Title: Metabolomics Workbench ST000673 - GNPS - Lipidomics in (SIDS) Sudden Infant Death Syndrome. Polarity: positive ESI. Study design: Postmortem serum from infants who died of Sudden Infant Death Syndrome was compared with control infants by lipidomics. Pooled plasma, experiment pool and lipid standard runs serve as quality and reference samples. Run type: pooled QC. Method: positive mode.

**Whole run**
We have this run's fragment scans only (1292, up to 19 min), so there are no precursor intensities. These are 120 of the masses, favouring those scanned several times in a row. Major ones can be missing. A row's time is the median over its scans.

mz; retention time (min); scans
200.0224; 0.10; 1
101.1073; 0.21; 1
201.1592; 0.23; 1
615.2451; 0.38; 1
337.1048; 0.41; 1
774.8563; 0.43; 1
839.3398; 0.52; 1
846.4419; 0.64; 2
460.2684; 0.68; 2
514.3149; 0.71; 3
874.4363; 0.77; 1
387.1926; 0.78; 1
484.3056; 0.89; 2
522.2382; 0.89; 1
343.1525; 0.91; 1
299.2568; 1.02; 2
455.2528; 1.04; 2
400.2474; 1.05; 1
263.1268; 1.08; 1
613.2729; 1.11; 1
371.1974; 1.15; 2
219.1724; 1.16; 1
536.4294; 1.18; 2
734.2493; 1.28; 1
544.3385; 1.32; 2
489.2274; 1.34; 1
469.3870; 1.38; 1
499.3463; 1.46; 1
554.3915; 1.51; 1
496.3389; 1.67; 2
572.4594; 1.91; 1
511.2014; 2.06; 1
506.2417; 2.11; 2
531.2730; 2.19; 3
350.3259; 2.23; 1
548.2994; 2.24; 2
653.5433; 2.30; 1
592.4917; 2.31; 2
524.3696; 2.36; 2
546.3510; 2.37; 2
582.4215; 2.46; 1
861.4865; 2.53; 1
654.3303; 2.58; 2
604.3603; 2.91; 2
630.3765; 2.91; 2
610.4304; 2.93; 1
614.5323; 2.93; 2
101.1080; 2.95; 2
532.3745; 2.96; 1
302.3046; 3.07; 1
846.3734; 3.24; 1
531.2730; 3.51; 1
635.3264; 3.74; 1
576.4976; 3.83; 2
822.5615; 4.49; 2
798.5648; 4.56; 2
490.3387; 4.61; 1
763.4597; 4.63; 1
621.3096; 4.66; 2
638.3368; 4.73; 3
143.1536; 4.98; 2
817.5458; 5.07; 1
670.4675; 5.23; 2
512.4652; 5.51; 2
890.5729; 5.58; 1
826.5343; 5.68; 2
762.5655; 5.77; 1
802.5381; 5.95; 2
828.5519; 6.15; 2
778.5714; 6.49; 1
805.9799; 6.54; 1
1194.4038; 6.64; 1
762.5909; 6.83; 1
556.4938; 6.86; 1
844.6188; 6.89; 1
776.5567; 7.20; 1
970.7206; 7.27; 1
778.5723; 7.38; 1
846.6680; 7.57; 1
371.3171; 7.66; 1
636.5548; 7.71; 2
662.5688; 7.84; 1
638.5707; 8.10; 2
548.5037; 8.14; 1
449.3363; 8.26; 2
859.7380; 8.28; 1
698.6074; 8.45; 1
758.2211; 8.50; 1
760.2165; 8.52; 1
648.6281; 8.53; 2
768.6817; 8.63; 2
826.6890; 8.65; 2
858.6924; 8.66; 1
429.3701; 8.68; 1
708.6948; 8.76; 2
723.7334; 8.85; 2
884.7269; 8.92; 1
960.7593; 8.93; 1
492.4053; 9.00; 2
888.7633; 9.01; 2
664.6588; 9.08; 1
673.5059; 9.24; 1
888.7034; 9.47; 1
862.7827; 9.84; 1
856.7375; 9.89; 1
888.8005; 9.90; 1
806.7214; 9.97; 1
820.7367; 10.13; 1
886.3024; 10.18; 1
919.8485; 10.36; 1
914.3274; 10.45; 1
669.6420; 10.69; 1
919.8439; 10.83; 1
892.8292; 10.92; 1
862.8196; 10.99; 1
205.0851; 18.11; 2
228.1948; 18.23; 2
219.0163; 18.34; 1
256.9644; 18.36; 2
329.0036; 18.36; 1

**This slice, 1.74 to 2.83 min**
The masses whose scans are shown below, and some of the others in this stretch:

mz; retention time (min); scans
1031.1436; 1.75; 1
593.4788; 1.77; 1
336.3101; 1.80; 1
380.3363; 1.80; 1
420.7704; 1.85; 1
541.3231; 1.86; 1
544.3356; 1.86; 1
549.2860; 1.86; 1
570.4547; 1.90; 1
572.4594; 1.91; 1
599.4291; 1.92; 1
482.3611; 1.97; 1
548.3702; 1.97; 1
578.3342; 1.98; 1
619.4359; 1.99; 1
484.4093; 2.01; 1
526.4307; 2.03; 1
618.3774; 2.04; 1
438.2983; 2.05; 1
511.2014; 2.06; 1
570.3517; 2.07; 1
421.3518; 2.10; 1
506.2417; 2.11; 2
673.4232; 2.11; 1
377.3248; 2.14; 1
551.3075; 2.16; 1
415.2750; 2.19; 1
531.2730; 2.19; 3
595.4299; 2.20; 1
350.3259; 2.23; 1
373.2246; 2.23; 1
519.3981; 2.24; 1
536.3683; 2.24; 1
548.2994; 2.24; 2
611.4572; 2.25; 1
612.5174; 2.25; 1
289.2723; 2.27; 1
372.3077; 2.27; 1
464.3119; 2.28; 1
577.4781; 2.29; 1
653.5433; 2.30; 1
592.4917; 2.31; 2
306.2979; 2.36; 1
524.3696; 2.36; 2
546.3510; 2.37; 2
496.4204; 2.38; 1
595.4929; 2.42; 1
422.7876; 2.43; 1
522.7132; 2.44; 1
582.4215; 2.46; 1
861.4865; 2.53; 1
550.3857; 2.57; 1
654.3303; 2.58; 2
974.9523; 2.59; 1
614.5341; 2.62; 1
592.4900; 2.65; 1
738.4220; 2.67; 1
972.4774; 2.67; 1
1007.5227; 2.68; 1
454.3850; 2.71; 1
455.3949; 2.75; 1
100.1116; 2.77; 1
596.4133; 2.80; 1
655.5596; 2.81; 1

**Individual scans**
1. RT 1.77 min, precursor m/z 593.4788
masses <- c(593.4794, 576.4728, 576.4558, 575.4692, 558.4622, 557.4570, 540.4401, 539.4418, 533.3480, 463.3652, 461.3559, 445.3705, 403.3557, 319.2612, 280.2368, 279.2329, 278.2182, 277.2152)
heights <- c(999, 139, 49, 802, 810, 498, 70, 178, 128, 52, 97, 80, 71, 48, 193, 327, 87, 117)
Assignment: The ion is C36H65O6+.
Peak formulas, by exact mass: 593.4794: C36H65O6+ precursor | 575.4692: C36H63O5+ (loss of H2O) | 558.4622: C36H62O4+• | 557.4570: C36H61O4+ (loss of 2 H2O) | 403.3557: C27H47O2+ (loss of C9H18O4) | 319.2612: C21H35O2+ | 279.2329: C18H31O2+ | 277.2152: C18H29O2+

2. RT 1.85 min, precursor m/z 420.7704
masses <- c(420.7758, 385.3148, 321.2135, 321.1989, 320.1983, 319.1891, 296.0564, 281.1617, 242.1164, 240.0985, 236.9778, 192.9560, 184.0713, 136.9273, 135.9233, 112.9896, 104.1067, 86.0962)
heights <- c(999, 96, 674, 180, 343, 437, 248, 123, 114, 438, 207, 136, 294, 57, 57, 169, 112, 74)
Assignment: Low-mass fragments fit 104.1067 C5H14NO+, 86.0962 C5H12N+.

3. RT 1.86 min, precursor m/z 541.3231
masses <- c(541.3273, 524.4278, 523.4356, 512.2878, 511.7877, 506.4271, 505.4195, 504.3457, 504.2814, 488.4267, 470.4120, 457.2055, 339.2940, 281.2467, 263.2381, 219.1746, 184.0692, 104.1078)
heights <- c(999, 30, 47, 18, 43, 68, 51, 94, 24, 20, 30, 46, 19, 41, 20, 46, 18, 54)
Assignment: Low-mass fragments fit 104.1078 C5H14NO+.

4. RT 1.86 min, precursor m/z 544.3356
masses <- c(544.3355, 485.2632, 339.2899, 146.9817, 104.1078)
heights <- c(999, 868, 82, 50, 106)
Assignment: C26H52NNaO7P+; most likely C26H52NO7P as [M+Na]+. No structure assigned. Likely class: Glycerophospholipids.
Peak formulas, by exact mass: 544.3355: C26H52NNaO7P+ precursor | 485.2632: C23H43NaO7P+ (loss of C3H9N) | 339.2899: C21H39O3+ | 146.9817: C2H5NaO4P+ | 104.1078: C5H14NO+

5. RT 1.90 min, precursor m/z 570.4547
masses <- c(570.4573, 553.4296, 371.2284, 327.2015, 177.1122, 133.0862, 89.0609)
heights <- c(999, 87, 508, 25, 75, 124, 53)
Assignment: C29H64NO9+; most likely C29H60O9 as [M+NH4]+. No structure assigned. Likely class: Organooxygen compounds.
Peak formulas, by exact mass: 570.4573: C29H64NO9+ precursor | 553.4296: C29H61O9+ (loss of NH3) | 371.2284: C16H35O9+ (loss of C13H29N) | 327.2015: C14H31O8+ | 177.1122: C8H17O4+ | 133.0862: C6H13O3+
Ranked candidates for C29H60O9 [M+NH4]+: CCCCCCCCCCCC(C)OCCOCCOCCOCCOCCOCCOCCOCCO (0.23) | CCCCCCCCCCCCCOCCOCCOCCOCCOCCOCCOCCOCCO (0.06) | CCCCCCC(CCCCCC)OCCOCCOCCOCCOCCOCCOCCOCCO (in silico) (0.03) | not listed (0.68)

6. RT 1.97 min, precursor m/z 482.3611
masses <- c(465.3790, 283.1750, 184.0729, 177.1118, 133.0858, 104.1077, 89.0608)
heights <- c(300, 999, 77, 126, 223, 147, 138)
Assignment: Tentative composition C24H53NO6P+.

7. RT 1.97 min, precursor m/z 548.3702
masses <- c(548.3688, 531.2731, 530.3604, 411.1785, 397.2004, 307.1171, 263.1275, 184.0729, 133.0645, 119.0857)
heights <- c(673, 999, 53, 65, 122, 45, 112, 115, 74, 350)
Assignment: The ion is C28H55NO7P+.

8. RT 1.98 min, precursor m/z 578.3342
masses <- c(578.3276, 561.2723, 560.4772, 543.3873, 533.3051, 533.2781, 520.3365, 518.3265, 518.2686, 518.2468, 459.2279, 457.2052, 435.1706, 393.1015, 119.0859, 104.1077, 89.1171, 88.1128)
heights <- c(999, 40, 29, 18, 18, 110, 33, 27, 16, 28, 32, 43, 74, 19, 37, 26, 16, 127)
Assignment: Mass differences fit C2H7N to 533.2781. Low-mass fragments fit 119.0859 C9H11+, 104.1077 C5H14NO+, 88.1128 C5H14N+.

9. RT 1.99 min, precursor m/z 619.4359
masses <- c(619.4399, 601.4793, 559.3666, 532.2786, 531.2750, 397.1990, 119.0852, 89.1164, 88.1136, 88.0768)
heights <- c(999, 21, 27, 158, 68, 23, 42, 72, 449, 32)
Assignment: Tentative composition C31H64NaO10+. This ion alone may not settle the call.

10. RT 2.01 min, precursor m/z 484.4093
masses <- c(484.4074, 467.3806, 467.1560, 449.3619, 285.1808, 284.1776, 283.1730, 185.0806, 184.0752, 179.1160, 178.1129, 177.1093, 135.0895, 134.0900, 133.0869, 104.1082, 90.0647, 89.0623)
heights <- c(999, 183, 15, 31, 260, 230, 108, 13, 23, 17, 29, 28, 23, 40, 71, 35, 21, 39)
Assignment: Tentative composition C25H56NO7+. The selected precursor is its M+2 isotope peak.

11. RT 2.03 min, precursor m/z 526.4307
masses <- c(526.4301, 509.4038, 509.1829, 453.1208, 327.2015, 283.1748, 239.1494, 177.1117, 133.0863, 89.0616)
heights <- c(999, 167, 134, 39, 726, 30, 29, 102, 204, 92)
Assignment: C27H60NO8+; most likely C27H56O8 as [M+NH4]+. No structure assigned. Likely class: Organooxygen compounds.
Peak formulas, by exact mass: 526.4301: C27H60NO8+ precursor | 509.4038: C27H57O8+ (loss of NH3) | 327.2015: C14H31O8+ (loss of C13H29N) | 283.1748: C12H27O7+ | 239.1494: C10H23O6+

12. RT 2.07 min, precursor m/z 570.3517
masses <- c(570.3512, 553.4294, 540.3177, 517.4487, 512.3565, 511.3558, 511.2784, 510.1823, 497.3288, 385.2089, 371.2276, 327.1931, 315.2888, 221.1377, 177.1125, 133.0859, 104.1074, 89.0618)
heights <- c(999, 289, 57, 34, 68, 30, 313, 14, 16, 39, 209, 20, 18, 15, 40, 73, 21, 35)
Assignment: C28H54NNaO7P+; most likely C28H54NO7P as [M+Na]+. No structure assigned.

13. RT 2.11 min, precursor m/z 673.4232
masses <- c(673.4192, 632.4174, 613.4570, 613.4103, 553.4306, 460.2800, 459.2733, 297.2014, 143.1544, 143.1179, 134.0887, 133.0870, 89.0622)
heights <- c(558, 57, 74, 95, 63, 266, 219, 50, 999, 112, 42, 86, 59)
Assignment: Low-mass fragments fit 143.1544 C8H19N2+, 143.1179 C7H15N2O+.

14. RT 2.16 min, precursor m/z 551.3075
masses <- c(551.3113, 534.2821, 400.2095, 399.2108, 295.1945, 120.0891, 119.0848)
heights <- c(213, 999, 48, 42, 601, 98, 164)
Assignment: Mass differences fit NH3 to 534.2821. Low-mass fragments fit 119.0848 C9H11+.

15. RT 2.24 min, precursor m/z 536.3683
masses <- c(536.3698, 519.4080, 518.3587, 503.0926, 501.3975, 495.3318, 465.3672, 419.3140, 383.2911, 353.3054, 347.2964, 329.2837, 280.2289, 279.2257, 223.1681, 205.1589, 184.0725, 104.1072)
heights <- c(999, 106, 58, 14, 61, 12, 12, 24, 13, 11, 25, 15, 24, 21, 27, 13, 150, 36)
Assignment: Fragments are those of a lysophosphatidylcholine. Mass fits LPC 19:1, C27H54NO7P, as [M+H]+. Double-bond position and branching are not determined.
Peak formulas, by exact mass: 536.3698: C27H55NO7P+ precursor | 518.3587: C27H53NO6P+ (loss of H2O) | 465.3672: C25H54O5P+ (loss of C2HNO2) | 419.3140: C26H43O4+ | 383.2911: C19H44O5P+ (loss of C8H11NO2) | 353.3054: C22H41O3+ (loss of C5H14NO4P) | 223.1681: C14H23O2+ | 205.1589: C14H21O+ | 184.0725: C5H15NO4P+ | 104.1072: C5H14NO+

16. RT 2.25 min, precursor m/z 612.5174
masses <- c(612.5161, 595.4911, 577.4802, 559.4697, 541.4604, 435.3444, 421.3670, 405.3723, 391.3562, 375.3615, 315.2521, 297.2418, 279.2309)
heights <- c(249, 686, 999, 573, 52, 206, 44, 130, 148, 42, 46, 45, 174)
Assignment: C36H70NO6+; most likely C36H66O6 as [M+NH4]+. No structure assigned.
Peak formulas, by exact mass: 612.5161: C36H70NO6+ precursor | 595.4911: C36H67O6+ (loss of NH3) | 577.4802: C36H65O5+ (loss of H2O + NH3) | 559.4697: C36H63O4+ (loss of 2 H2O + NH3) | 541.4604: C36H61O3+ | 421.3670: C27H49O3+ (loss of C9H21NO3) | 405.3723: C27H49O2+ | 391.3562: C26H47O2+ | 375.3615: C26H47O+ | 315.2521: C18H35O4+ | 297.2418: C18H33O3+ | 279.2309: C18H31O2+

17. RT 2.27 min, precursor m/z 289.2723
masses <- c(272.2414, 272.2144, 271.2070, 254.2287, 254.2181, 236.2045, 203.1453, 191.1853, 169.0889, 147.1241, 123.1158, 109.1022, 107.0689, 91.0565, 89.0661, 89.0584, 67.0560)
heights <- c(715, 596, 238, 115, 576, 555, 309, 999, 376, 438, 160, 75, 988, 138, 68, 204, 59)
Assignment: Tentative composition C17H37O3+. The call may need more than this one scan.

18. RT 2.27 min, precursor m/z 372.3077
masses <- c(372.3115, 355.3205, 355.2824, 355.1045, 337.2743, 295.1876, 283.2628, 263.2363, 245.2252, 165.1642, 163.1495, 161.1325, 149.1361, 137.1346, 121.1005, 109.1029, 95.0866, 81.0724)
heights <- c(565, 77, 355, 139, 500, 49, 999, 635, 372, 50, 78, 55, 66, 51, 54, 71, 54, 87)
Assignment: Lipid MG 18:2 (C21H38O4, [M+NH4]+); chains and positions are not fixed.
Peak formulas, by exact mass: 372.3115: C21H42NO4+ precursor | 355.2824: C21H39O4+ (loss of NH3) | 337.2743: C21H37O3+ (loss of H2O + NH3) | 283.2628: C18H35O2+ (loss of C3H7NO2) | 263.2363: C18H31O+ | 245.2252: C18H29+ | 165.1642: C12H21+ | 161.1325: C12H17+ | 121.1005: C9H13+

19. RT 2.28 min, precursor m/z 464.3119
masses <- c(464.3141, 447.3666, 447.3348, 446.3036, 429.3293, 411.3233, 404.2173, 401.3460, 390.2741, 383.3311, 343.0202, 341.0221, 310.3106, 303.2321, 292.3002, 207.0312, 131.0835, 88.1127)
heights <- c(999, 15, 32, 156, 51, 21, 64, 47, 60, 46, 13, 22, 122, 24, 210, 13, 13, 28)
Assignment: Likely the lipid LPE O-18:2 (C23H46NO6P, [M+H]+).
Peak formulas, by exact mass: 464.3141: C23H47NO6P+ precursor | 446.3036: C23H45NO5P+ (loss of H2O) | 390.2741: C20H41NO4P+ (loss of C3H6O2) | 310.3106: C20H40NO+ (loss of C3H7O5P) | 303.2321: C20H31O2+ | 292.3002: C20H38N+ (loss of C3H9O6P) | 88.1127: C5H14N+

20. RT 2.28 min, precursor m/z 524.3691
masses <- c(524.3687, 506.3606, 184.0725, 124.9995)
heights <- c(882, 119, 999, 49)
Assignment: The ion is C26H55NO7P+. Likely class: Glycerophospholipids.
Peak formulas, by exact mass: 524.3687: C26H55NO7P+ precursor | 506.3606: C26H53NO6P+ (loss of H2O) | 184.0725: C5H15NO4P+ | 124.9995: C2H6O4P+

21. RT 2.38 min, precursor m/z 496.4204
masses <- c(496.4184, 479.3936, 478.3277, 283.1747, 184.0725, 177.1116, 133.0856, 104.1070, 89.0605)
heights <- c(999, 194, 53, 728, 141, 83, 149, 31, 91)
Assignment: C26H58NO7+; most likely C26H54O7 as [M+NH4]+. No structure assigned. Likely class: Organooxygen compounds.
Peak formulas, by exact mass: 496.4184: C26H58NO7+ precursor | 479.3936: C26H55O7+ (loss of NH3) | 283.1747: C12H27O7+
Ranked candidates for C26H54O7 [M+NH4]+: 3,6,9,12,15,18-Hexaoxadotriacontan-1-ol, CCCCCCCCCCCCCCOCCOCCOCCOCCOCCOCCO (0.48) | CCCCCCCCCCCCC(C)OCCOCCOCCOCCOCCOCCO (in silico) (0.05) | not listed (0.47)

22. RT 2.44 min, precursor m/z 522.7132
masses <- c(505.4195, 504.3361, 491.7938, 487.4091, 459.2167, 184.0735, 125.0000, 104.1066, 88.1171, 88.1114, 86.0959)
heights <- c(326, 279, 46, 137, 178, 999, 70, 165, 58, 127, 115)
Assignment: Low-mass fragments fit 104.1066 C5H14NO+, 88.1114 C5H14N+, 86.0959 C5H12N+.

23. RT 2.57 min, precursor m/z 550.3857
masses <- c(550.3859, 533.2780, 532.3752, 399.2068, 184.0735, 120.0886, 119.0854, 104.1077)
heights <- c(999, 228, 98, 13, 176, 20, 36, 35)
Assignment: LPC 20:1, C28H56NO7P, [M+H]+; lysophosphatidylcholine by its class-specific fragments.
Peak formulas, by exact mass: 550.3859: C28H57NO7P+ precursor | 532.3752: C28H55NO6P+ (loss of H2O) | 184.0735: C5H15NO4P+ | 119.0854: C9H11+ | 104.1077: C5H14NO+

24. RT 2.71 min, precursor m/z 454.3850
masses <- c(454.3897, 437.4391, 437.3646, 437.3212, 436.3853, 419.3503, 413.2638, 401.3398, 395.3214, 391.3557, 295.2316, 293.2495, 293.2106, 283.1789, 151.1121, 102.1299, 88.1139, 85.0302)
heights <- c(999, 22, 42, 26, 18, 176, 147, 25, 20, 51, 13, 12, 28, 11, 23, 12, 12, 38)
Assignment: Mass differences fit H2O + NH3 to 419.3503. Low-mass fragments fit 151.1121 C10H15O+.

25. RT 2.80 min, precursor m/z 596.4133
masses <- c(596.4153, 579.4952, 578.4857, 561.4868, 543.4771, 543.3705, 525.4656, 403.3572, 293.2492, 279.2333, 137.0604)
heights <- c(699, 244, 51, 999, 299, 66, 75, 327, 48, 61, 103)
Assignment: Tentative composition C33H58NO8+. Some main peaks are unassigned, so the spectrum may be mixed.

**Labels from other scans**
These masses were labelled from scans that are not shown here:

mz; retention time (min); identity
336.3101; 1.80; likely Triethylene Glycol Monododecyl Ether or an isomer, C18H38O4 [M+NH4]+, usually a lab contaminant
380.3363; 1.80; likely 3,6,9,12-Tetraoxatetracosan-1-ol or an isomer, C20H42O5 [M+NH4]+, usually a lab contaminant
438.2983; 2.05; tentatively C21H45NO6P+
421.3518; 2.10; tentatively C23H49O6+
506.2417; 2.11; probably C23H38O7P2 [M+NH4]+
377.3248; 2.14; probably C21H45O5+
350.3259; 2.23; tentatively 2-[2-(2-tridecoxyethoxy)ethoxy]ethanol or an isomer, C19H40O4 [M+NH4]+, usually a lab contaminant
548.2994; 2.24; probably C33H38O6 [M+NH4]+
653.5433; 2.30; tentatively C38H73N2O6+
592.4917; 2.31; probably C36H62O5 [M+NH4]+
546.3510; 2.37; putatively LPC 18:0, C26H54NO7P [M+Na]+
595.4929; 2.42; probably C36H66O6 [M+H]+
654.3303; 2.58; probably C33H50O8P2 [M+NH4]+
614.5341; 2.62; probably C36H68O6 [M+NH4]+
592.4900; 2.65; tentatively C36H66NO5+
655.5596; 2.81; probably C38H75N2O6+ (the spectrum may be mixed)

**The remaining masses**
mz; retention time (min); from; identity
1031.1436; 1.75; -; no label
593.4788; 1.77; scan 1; C36H65O6+
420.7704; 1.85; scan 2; no label
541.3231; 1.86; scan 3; no label
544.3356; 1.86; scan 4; probably C26H52NO7P [M+Na]+
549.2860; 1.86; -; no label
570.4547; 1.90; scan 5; probably C29H60O9 [M+NH4]+
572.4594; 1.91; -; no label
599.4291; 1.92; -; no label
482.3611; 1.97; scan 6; tentatively C24H53NO6P+
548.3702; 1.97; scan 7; probably C28H55NO7P+
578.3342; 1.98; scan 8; no label
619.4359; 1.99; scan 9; tentatively C31H64NaO10+
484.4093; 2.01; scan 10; perhaps an isotope peak of C25H56NO7+
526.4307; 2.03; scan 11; probably C27H56O8 [M+NH4]+
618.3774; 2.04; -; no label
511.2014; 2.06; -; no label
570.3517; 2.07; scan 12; probably C28H54NO7P [M+Na]+
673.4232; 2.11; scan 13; no label
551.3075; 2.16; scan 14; no label
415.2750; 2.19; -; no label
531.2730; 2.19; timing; probably [M+H]+ of the molecule that gives 548.2994 (C33H38O6)
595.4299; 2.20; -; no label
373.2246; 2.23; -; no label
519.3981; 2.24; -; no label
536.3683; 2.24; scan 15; LPC 19:1, C27H54NO7P [M+H]+
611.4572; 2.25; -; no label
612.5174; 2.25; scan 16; probably C36H66O6 [M+NH4]+
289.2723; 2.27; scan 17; tentatively C17H37O3+
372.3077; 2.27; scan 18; MG 18:2, C21H38O4 [M+NH4]+
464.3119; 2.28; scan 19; likely LPE O-18:2, C23H46NO6P [M+H]+
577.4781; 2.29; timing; probably [M+H-H2O]+ of the molecule that gives 612.5174 (C36H66O6)
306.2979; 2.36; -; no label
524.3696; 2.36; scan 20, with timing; probably [M+H]+ of the molecule that gives 546.3510 (putatively LPC 18:0)
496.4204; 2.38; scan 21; probably C26H54O7 [M+NH4]+, in a PEG-type series, so probably a contaminant
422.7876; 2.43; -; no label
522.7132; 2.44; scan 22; no label
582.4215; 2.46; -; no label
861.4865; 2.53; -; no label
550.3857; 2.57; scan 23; LPC 20:1, C28H56NO7P [M+H]+
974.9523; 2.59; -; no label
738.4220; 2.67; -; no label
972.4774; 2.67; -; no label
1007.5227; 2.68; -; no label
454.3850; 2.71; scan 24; no label
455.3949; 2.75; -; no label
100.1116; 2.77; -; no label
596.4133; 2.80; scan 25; tentatively C33H58NO8+ (the spectrum may be mixed)

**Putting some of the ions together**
- At 2.24 min, 2 masses probably come from one molecule, C33H38O6: 548.2994 [M+NH4]+ and 531.2730 [M+H]+.
- At 2.25 min, 2 masses probably come from one molecule, C36H66O6: 612.5174 [M+NH4]+ and 577.4781 [M+H-H2O]+.
- At 2.37 min, 2 masses probably come from one molecule, putatively LPC 18:0 (C26H54NO7P): 546.3510 [M+Na]+ and 524.3696 [M+H]+.